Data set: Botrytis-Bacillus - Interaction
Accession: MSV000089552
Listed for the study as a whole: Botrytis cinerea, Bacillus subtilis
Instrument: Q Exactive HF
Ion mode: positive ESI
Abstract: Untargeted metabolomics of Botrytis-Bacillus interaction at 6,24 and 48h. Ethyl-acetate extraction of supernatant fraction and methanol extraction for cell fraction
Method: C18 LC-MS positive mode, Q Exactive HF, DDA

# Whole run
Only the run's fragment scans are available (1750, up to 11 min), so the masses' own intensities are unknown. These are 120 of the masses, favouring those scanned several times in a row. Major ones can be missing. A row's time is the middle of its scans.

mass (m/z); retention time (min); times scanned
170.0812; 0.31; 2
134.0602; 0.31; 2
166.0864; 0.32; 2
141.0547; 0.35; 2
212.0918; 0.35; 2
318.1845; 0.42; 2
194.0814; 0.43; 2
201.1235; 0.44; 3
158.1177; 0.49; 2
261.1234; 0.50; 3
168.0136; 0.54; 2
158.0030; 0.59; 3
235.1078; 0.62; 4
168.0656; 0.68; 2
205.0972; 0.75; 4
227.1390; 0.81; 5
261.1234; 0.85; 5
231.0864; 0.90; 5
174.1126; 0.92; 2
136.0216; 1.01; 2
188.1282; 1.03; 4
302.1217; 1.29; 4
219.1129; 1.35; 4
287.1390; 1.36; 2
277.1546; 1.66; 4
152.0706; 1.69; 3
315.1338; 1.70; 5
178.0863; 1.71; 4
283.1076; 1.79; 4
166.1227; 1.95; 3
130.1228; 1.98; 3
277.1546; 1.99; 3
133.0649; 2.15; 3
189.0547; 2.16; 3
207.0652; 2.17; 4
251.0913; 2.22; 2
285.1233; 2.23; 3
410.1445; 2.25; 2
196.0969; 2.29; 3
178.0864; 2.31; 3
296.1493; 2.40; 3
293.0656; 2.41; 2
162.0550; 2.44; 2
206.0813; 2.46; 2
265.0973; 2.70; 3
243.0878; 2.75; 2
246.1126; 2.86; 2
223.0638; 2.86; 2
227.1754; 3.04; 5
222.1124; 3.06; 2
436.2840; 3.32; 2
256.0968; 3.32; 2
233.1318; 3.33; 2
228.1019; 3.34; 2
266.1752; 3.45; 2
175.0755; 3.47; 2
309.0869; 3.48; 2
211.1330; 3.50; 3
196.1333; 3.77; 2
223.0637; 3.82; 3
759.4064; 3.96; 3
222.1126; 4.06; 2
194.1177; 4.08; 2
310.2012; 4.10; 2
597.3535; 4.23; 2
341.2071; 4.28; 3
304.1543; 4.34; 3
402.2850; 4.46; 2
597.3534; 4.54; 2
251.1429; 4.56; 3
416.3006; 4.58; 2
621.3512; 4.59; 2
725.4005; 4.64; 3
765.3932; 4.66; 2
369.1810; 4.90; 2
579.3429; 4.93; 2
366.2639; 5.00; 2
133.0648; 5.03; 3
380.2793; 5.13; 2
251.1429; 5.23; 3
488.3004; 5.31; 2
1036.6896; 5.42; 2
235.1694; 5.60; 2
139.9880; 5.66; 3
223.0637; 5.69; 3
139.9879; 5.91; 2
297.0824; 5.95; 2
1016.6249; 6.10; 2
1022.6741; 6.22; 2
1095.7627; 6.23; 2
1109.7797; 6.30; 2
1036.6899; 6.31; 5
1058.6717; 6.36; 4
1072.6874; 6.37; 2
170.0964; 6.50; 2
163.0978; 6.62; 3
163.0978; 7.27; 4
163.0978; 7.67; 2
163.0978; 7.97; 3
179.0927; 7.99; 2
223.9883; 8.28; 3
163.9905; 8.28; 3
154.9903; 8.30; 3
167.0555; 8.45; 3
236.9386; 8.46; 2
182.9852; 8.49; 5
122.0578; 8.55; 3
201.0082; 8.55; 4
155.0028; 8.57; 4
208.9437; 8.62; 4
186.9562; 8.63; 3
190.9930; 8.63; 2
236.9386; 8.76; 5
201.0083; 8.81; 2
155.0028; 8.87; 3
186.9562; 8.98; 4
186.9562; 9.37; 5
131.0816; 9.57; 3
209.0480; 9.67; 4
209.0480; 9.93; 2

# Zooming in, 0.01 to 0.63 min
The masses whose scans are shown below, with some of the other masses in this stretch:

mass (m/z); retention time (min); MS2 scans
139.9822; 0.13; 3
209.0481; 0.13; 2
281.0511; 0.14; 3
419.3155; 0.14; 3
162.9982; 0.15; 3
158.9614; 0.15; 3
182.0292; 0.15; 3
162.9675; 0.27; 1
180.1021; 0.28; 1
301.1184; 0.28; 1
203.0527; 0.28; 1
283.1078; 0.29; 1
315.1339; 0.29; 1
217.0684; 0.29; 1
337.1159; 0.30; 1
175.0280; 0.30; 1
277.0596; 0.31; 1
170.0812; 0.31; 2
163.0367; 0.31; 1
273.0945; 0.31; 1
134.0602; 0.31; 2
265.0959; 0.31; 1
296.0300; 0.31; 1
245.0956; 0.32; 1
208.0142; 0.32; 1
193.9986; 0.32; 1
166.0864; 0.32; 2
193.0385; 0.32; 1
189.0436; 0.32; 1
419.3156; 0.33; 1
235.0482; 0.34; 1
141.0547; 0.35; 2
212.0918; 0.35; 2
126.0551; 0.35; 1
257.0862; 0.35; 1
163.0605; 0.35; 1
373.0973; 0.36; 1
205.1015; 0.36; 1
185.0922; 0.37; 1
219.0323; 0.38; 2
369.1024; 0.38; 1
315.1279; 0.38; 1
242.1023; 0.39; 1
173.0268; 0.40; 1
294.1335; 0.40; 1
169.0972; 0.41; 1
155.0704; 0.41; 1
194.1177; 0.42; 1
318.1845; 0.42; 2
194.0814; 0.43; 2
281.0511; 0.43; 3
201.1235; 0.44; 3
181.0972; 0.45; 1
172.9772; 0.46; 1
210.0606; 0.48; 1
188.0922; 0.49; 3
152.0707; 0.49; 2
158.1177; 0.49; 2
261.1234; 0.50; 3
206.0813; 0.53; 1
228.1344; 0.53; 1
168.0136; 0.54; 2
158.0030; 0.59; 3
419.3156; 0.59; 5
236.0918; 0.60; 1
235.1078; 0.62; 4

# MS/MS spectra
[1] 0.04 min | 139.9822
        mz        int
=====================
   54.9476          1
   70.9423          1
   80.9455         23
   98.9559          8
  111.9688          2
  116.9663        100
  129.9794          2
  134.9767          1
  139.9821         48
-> Reads as inorganic or metal-containing ion.

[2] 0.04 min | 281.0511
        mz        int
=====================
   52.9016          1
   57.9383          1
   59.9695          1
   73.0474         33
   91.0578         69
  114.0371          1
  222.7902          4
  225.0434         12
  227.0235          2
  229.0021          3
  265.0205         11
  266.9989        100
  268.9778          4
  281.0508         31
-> Reads as siloxane background ion.

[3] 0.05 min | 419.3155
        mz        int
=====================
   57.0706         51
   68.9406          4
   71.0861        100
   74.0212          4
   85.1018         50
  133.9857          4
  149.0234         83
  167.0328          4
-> Likely formula C26H42O4 ([M+H]+, ion C26H43O4+).
Peaks:
- 57.0706 C4H9+
- 71.0861 C5H11+
- 85.1018 C6H13+
- 149.0234 C8H5O3+

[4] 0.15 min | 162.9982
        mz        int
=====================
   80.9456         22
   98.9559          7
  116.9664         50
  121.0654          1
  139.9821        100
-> Reads as inorganic or metal-containing ion.

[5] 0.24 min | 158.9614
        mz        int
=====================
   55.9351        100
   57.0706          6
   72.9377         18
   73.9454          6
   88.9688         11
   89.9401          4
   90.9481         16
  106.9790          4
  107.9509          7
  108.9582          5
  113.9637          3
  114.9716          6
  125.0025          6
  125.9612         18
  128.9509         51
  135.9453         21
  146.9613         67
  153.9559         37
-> Reads as salt cluster ion.

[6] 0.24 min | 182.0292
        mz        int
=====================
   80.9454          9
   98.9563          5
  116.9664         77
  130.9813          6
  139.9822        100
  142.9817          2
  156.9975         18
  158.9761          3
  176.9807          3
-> Reads as inorganic or metal-containing ion.

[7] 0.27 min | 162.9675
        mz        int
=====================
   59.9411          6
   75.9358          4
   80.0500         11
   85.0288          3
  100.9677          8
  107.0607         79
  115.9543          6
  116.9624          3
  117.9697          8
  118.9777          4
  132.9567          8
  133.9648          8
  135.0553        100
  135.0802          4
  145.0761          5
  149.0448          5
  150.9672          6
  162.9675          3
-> Reads as inorganic or metal-containing ion. This scan alone may not settle the call.

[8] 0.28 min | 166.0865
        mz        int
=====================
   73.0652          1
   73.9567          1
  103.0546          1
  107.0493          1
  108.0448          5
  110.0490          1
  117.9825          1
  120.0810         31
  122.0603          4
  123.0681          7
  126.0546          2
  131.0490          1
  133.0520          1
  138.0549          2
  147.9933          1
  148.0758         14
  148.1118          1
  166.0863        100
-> [M+H]+ of C9H11NO2, probably Phenylalanine, NC(Cc1ccccc1)C(=O)O.
Possible structures for C9H11NO2 [M+H]+ (probability):
- Phenylalanine, NC(Cc1ccccc1)C(=O)O (0.72)
- something else (0.28)
Peaks:
- 103.0546 C8H7+ (loss of CH5NO2)
- 108.0448 C6H6NO+ (loss of C3H6O)
- 120.0810 C8H10N+ phenylalanine immonium
- 122.0603 C7H8NO+ (loss of C2H4O)
- 123.0681 C7H9NO+•
- 126.0546 C6H8NO2+ (loss of C3H4)
- 138.0549 C7H8NO2+ (loss of C2H4)
- 148.0758 C9H10NO+ (loss of H2O)
- 166.0863 precursor

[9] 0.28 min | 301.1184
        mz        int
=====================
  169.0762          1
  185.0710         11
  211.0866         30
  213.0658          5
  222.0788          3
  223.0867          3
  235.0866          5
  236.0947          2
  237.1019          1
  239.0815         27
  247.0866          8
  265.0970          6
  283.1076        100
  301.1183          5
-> [M+H]+ of C16H16N2O4; best candidate, uncertain: 3,4,5-trihydroxy-1-(9H-pyrido[3,4-b]indol-1-yl)pentan-1-one, O=C(CC(O)C(O)CO)c1nccc2c1[nH]c1ccccc12.
Possible structures for C16H16N2O4 [M+H]+ (probability):
- 3,4,5-trihydroxy-1-(9H-pyrido[3,4-b]indol-1-yl)pentan-1-one, O=C(CC(O)C(O)CO)c1nccc2c1[nH]c1ccccc12 (0.64)
- 3,4,5-trihydroxy-2-(9H-pyrido[3,4-b]indol-1-yl)pentanal, O=CC(c1nccc2c1[nH]c1ccccc12)C(O)C(O)CO (0.03)
- something else (0.33)
Peaks:
- 185.0710 C11H9N2O+
- 211.0866 C13H11N2O+ (loss of C3H6O3)
- 213.0658 C12H9N2O2+ (loss of C4H8O2)
- 235.0866 C15H11N2O+
- 239.0815 C14H11N2O2+ (loss of C2H6O2)
- 247.0866 C16H11N2O+ (loss of 3 H2O)
- 265.0970 C16H13N2O2+ (loss of 2 H2O)
- 283.1076 C16H15N2O3+ (loss of H2O)
- 301.1183 precursor

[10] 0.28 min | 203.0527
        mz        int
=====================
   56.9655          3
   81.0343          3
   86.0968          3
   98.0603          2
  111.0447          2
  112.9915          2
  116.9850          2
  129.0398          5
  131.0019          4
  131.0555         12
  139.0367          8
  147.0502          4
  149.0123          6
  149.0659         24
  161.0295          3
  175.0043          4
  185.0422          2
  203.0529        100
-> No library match. No formula scored well. Losses from the precursor: CH2O2 + H2O to 139.0367. Small ions: 98.0603 C5H8NO+.

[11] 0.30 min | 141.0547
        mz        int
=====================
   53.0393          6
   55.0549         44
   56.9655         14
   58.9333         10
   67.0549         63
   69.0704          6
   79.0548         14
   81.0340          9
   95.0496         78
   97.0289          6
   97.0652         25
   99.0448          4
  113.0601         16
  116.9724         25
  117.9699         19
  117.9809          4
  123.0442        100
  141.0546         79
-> Likely formula C7H8O3 ([M+H]+, ion C7H9O3+).
Peaks:
- 53.0393 C4H5+ (loss of C3H4O3)
- 55.0549 C4H7+ (loss of C3H2O3)
- 67.0549 C5H7+ (loss of C2H2O3)
- 69.0704 C5H9+ (loss of C2O3)
- 79.0548 C6H7+ (loss of CH2O3)
- 81.0340 C5H5O+ (loss of C2H4O2)
- 95.0496 C6H7O+ (loss of CH2O2)
- 97.0289 C5H5O2+ (loss of C2H4O)
- 97.0652 C6H9O+ (loss of CO2)
- 113.0601 C6H9O2+ (loss of CO)
- 123.0442 C7H7O2+ (loss of H2O)
- 141.0546 precursor

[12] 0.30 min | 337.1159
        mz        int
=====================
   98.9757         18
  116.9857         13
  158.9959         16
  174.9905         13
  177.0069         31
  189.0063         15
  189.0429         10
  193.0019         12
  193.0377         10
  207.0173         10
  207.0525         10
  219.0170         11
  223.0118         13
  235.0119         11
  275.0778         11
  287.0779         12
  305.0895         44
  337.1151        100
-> Likely formula C17H18N2O4 ([M+Na]+, ion C17H18N2NaO4+). This ion alone may not settle the call.
Peaks:
- 189.0429 C11H6N2Na+
- 193.0377 C10H6N2NaO+
- 207.0525 C11H8N2NaO+
- 305.0895 C16H14N2NaO3+ (loss of CH4O)
- 337.1151 precursor

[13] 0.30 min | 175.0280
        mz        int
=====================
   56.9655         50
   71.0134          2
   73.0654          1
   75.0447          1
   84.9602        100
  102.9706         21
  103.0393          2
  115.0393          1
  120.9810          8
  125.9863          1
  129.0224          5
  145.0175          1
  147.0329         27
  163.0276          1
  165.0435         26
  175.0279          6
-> Probably not a sample metabolite as such: calcium adduct ion, CaC5H11O4+.

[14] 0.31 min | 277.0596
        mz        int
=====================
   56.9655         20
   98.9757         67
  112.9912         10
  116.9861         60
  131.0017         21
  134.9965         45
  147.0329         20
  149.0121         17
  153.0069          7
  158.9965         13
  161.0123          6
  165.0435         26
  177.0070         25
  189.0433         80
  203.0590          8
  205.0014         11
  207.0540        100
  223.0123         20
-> Probably not a sample metabolite as such: calcium adduct ion, CaC9H17O7+.

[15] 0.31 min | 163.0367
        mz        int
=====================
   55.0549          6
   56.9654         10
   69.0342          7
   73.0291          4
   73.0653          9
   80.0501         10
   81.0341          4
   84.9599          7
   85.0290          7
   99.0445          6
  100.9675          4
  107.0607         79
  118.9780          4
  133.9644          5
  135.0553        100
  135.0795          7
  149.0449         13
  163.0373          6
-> Appears at about the same time as scan 11, and together they fit one molecule, C7H8O3, as [M+H]+ there and [M+Na]+ here. That would make the ion C7H8NaO3+.

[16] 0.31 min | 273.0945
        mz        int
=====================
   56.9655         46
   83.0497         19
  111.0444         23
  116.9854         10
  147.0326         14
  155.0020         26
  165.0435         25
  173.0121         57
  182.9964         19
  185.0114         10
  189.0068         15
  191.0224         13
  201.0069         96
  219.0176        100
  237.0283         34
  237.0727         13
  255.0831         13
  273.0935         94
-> Ion formula probably C10H18NaO7+. This scan alone may not settle the call. Some main peaks are unassigned, so the spectrum may be mixed.

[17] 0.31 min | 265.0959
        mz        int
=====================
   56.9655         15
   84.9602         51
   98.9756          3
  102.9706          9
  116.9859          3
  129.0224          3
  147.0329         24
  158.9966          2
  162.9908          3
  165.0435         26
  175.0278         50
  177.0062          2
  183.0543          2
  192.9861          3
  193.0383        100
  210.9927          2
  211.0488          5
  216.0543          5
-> Probably not a sample metabolite as such: calcium adduct ion, CaC9H21O6+.

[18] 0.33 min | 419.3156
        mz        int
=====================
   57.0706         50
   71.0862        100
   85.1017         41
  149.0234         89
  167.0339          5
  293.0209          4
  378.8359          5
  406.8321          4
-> Likely formula C26H42O4 ([M+H]+, ion C26H43O4+).
Peaks:
- 57.0706 C4H9+
- 71.0862 C5H11+
- 85.1017 C6H13+
- 149.0234 C8H5O3+
- 167.0339 C8H7O4+

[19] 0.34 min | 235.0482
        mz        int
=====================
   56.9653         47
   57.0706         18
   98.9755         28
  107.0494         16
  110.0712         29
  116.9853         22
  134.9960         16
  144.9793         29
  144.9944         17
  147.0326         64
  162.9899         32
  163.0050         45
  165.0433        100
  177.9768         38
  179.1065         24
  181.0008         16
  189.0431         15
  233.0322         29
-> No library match. No formula scored well. Losses from the precursor: CH2O2 to 189.0431. Small ions: 110.0712 C5H8N3+. Possible markers: 110.0712 (histidine immonium).

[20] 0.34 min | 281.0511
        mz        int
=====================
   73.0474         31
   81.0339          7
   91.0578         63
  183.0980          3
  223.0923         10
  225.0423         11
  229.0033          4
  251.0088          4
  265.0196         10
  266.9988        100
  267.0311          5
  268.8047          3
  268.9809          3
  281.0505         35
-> Reads as siloxane background ion.

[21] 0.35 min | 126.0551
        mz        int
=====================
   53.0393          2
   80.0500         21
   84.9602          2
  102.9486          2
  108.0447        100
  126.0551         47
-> Likely formula C6H7NO2 ([M+H]+, ion C6H8NO2+).
Peaks:
- 80.0500 C5H6N+ (loss of CH2O2)
- 108.0447 C6H6NO+ (loss of H2O)
- 126.0551 precursor

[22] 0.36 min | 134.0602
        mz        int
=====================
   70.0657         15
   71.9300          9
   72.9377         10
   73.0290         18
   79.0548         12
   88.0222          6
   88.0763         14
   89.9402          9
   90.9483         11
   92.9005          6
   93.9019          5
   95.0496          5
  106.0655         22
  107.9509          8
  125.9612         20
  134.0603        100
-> The ion is C8H8NO+. Possibly formed in the source.

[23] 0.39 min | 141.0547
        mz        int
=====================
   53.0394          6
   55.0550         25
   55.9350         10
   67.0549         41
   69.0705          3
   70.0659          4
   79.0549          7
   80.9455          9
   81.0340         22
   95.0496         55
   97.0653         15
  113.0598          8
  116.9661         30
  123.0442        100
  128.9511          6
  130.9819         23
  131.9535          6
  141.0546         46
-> Likely formula C7H8O3 ([M+H]+, ion C7H9O3+).
Possible structures for C7H8O3 [M+H]+ (probability):
- 1-acetyl-3-oxabicyclo[3.1.0]hexan-2-one, CC(=O)C12CC1COC2=O (0.08)
- 4-(2-oxopropyl)-2H-furan-5-one, CC(=O)CC1=CCOC1=O (0.05)
- 2-(2-oxopropyl)-2H-furan-5-one, CC(=O)CC1C=CC(=O)O1 (0.05)
- something else (0.82)
Peaks:
- 53.0394 C4H5+ (loss of C3H4O3)
- 55.0550 C4H7+ (loss of C3H2O3)
- 67.0549 C5H7+ (loss of C2H2O3)
- 79.0549 C6H7+ (loss of CH2O3)
- 81.0340 C5H5O+ (loss of C2H4O2)
- 95.0496 C6H7O+ (loss of CH2O2)
- 97.0653 C6H9O+ (loss of CO2)
- 113.0598 C6H9O2+ (loss of CO)
- 123.0442 C7H7O2+ (loss of H2O)
- 141.0546 precursor

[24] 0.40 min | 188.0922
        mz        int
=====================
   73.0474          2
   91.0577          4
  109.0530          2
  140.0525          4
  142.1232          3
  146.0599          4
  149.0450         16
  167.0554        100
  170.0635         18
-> Reads as siloxane background ion.

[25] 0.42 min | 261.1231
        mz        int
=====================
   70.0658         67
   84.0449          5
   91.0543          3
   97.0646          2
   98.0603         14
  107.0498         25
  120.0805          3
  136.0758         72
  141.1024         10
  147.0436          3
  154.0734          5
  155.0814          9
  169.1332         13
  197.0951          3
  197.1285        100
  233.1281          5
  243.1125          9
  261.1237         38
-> cyclo(tyrosyl-prolyl), O=C1NC(Cc2ccc(O)cc2)C(=O)N2CCCC12 or a close isomer (C14H16N2O3, [M+H]+).
Peaks:
- 70.0658 C4H8N+
- 84.0449 C4H6NO+
- 98.0603 C5H8NO+
- 107.0498 C7H7O+
- 136.0758 C8H10NO+
- 141.1024 C7H13N2O+
- 155.0814 C7H11N2O2+
- 233.1281 C13H17N2O2+ (loss of CO)
- 243.1125 C14H15N2O2+ (loss of H2O)
- 261.1237 precursor

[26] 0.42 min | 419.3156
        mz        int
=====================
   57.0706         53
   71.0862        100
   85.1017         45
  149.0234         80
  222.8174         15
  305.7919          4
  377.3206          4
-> Likely formula C26H42O4 ([M+H]+, ion C26H43O4+).
Peaks:
- 57.0706 C4H9+
- 71.0862 C5H11+
- 85.1017 C6H13+
- 149.0234 C8H5O3+

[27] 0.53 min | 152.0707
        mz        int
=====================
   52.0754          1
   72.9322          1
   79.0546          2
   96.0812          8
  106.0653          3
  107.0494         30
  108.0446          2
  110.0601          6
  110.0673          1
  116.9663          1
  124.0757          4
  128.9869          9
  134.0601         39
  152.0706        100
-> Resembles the [M+H-H2O]+ spectrum of 3,4-dihydroxyphenylglycol (OCC(O)c1ccc(O)c(O)c1, m/z 153.0546); the precursor differs by +HN -O. That gives C8H10NO2+. The scaffold is a hypothesis.
Peaks:
- 79.0546 C6H7+ (loss of C2H3NO2)
- 96.0812 C6H10N+ (loss of C2O2)
- 106.0653 C7H8N+ (loss of CH2O2)
- 107.0494 C7H7O+ (loss of CH3NO)
- 108.0446 C6H6NO+ (loss of C2H4O)
- 110.0601 C6H8NO+ (loss of C2H2O)
- 124.0757 C7H10NO+ (loss of CO)
- 134.0601 C8H8NO+ (loss of H2O)
- 152.0706 precursor

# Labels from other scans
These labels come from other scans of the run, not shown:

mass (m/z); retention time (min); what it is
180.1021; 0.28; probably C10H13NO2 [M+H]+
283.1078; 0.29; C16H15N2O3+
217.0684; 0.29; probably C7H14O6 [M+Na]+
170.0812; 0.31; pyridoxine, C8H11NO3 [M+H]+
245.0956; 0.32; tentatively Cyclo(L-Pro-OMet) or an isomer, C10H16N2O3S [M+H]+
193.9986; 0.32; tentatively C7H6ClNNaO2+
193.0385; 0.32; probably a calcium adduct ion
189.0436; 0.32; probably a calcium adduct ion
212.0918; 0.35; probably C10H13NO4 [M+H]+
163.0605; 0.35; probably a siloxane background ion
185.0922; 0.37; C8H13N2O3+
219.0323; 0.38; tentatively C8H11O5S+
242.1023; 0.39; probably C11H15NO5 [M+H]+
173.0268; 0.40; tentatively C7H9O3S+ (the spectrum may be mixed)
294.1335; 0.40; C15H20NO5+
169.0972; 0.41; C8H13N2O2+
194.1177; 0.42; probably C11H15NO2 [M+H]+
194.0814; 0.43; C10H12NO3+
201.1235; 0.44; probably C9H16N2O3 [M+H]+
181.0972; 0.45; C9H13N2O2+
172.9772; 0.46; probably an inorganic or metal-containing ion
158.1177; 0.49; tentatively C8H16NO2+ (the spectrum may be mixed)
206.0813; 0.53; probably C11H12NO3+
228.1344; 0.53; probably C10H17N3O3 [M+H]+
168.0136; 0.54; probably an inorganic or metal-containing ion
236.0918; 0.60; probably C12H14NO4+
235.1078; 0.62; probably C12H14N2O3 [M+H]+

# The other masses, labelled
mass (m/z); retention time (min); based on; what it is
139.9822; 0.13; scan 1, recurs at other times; probably an inorganic or metal-containing ion (perhaps background, or a peak's tail)
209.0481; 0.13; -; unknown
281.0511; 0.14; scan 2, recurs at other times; probably a siloxane background ion (perhaps background, or a peak's tail)
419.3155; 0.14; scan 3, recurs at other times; probably C26H42O4 [M+H]+ (perhaps background, or a peak's tail)
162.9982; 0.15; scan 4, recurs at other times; probably an inorganic or metal-containing ion (perhaps background, or a peak's tail)
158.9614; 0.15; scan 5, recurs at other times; probably a salt cluster ion (perhaps background, or a peak's tail)
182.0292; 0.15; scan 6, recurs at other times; probably an inorganic or metal-containing ion (perhaps background, or a peak's tail)
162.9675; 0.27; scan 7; probably an inorganic or metal-containing ion
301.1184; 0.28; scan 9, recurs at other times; tentatively 3,4,5-trihydroxy-1-(9H-pyrido[3,4-b]indol-1-yl)pentan-1-one, C16H16N2O4 [M+H]+ (perhaps background, or a peak's tail)
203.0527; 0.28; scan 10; unknown
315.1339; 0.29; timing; probably [M+H]+ of the molecule that gives 337.1159 (C17H18N2O4)
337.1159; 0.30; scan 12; probably C17H18N2O4 [M+Na]+
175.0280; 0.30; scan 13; probably a calcium adduct ion
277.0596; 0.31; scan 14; probably a calcium adduct ion
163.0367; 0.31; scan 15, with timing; probably [M+Na]+ of the molecule that gives 141.0547 (C7H8O3)
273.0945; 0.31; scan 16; tentatively C10H18NaO7+ (the spectrum may be mixed)
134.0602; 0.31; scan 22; probably C8H8NO+
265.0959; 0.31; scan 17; probably a calcium adduct ion
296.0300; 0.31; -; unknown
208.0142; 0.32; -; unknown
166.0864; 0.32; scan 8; likely Phenylalanine, C9H11NO2 [M+H]+
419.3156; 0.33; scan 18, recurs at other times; probably C26H42O4 [M+H]+ (perhaps background, or a peak's tail)
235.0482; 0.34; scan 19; unknown
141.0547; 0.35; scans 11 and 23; probably C7H8O3 [M+H]+
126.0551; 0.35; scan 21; probably C6H7NO2 [M+H]+
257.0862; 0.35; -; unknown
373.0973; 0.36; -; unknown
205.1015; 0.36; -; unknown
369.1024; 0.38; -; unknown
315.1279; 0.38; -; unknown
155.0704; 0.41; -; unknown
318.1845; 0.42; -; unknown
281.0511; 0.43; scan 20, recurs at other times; probably a siloxane background ion (perhaps background, or a peak's tail)
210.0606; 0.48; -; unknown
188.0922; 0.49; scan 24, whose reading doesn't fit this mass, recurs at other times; unknown (perhaps background, or a peak's tail)
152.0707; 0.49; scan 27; C8H10NO2+
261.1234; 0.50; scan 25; cyclo(tyrosyl-prolyl) or an isomer, C14H16N2O3 [M+H]+
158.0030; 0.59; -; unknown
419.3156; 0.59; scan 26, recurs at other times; probably C26H42O4 [M+H]+ (perhaps background, or a peak's tail)

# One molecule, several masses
- At 0.30 min, 2 masses probably come from one molecule, C17H18N2O4: 337.1159 [M+Na]+ and 315.1339 [M+H]+.
- At 0.35 min, 2 masses probably come from one molecule, C7H8O3: 141.0547 [M+H]+ and 163.0367 [M+Na]+.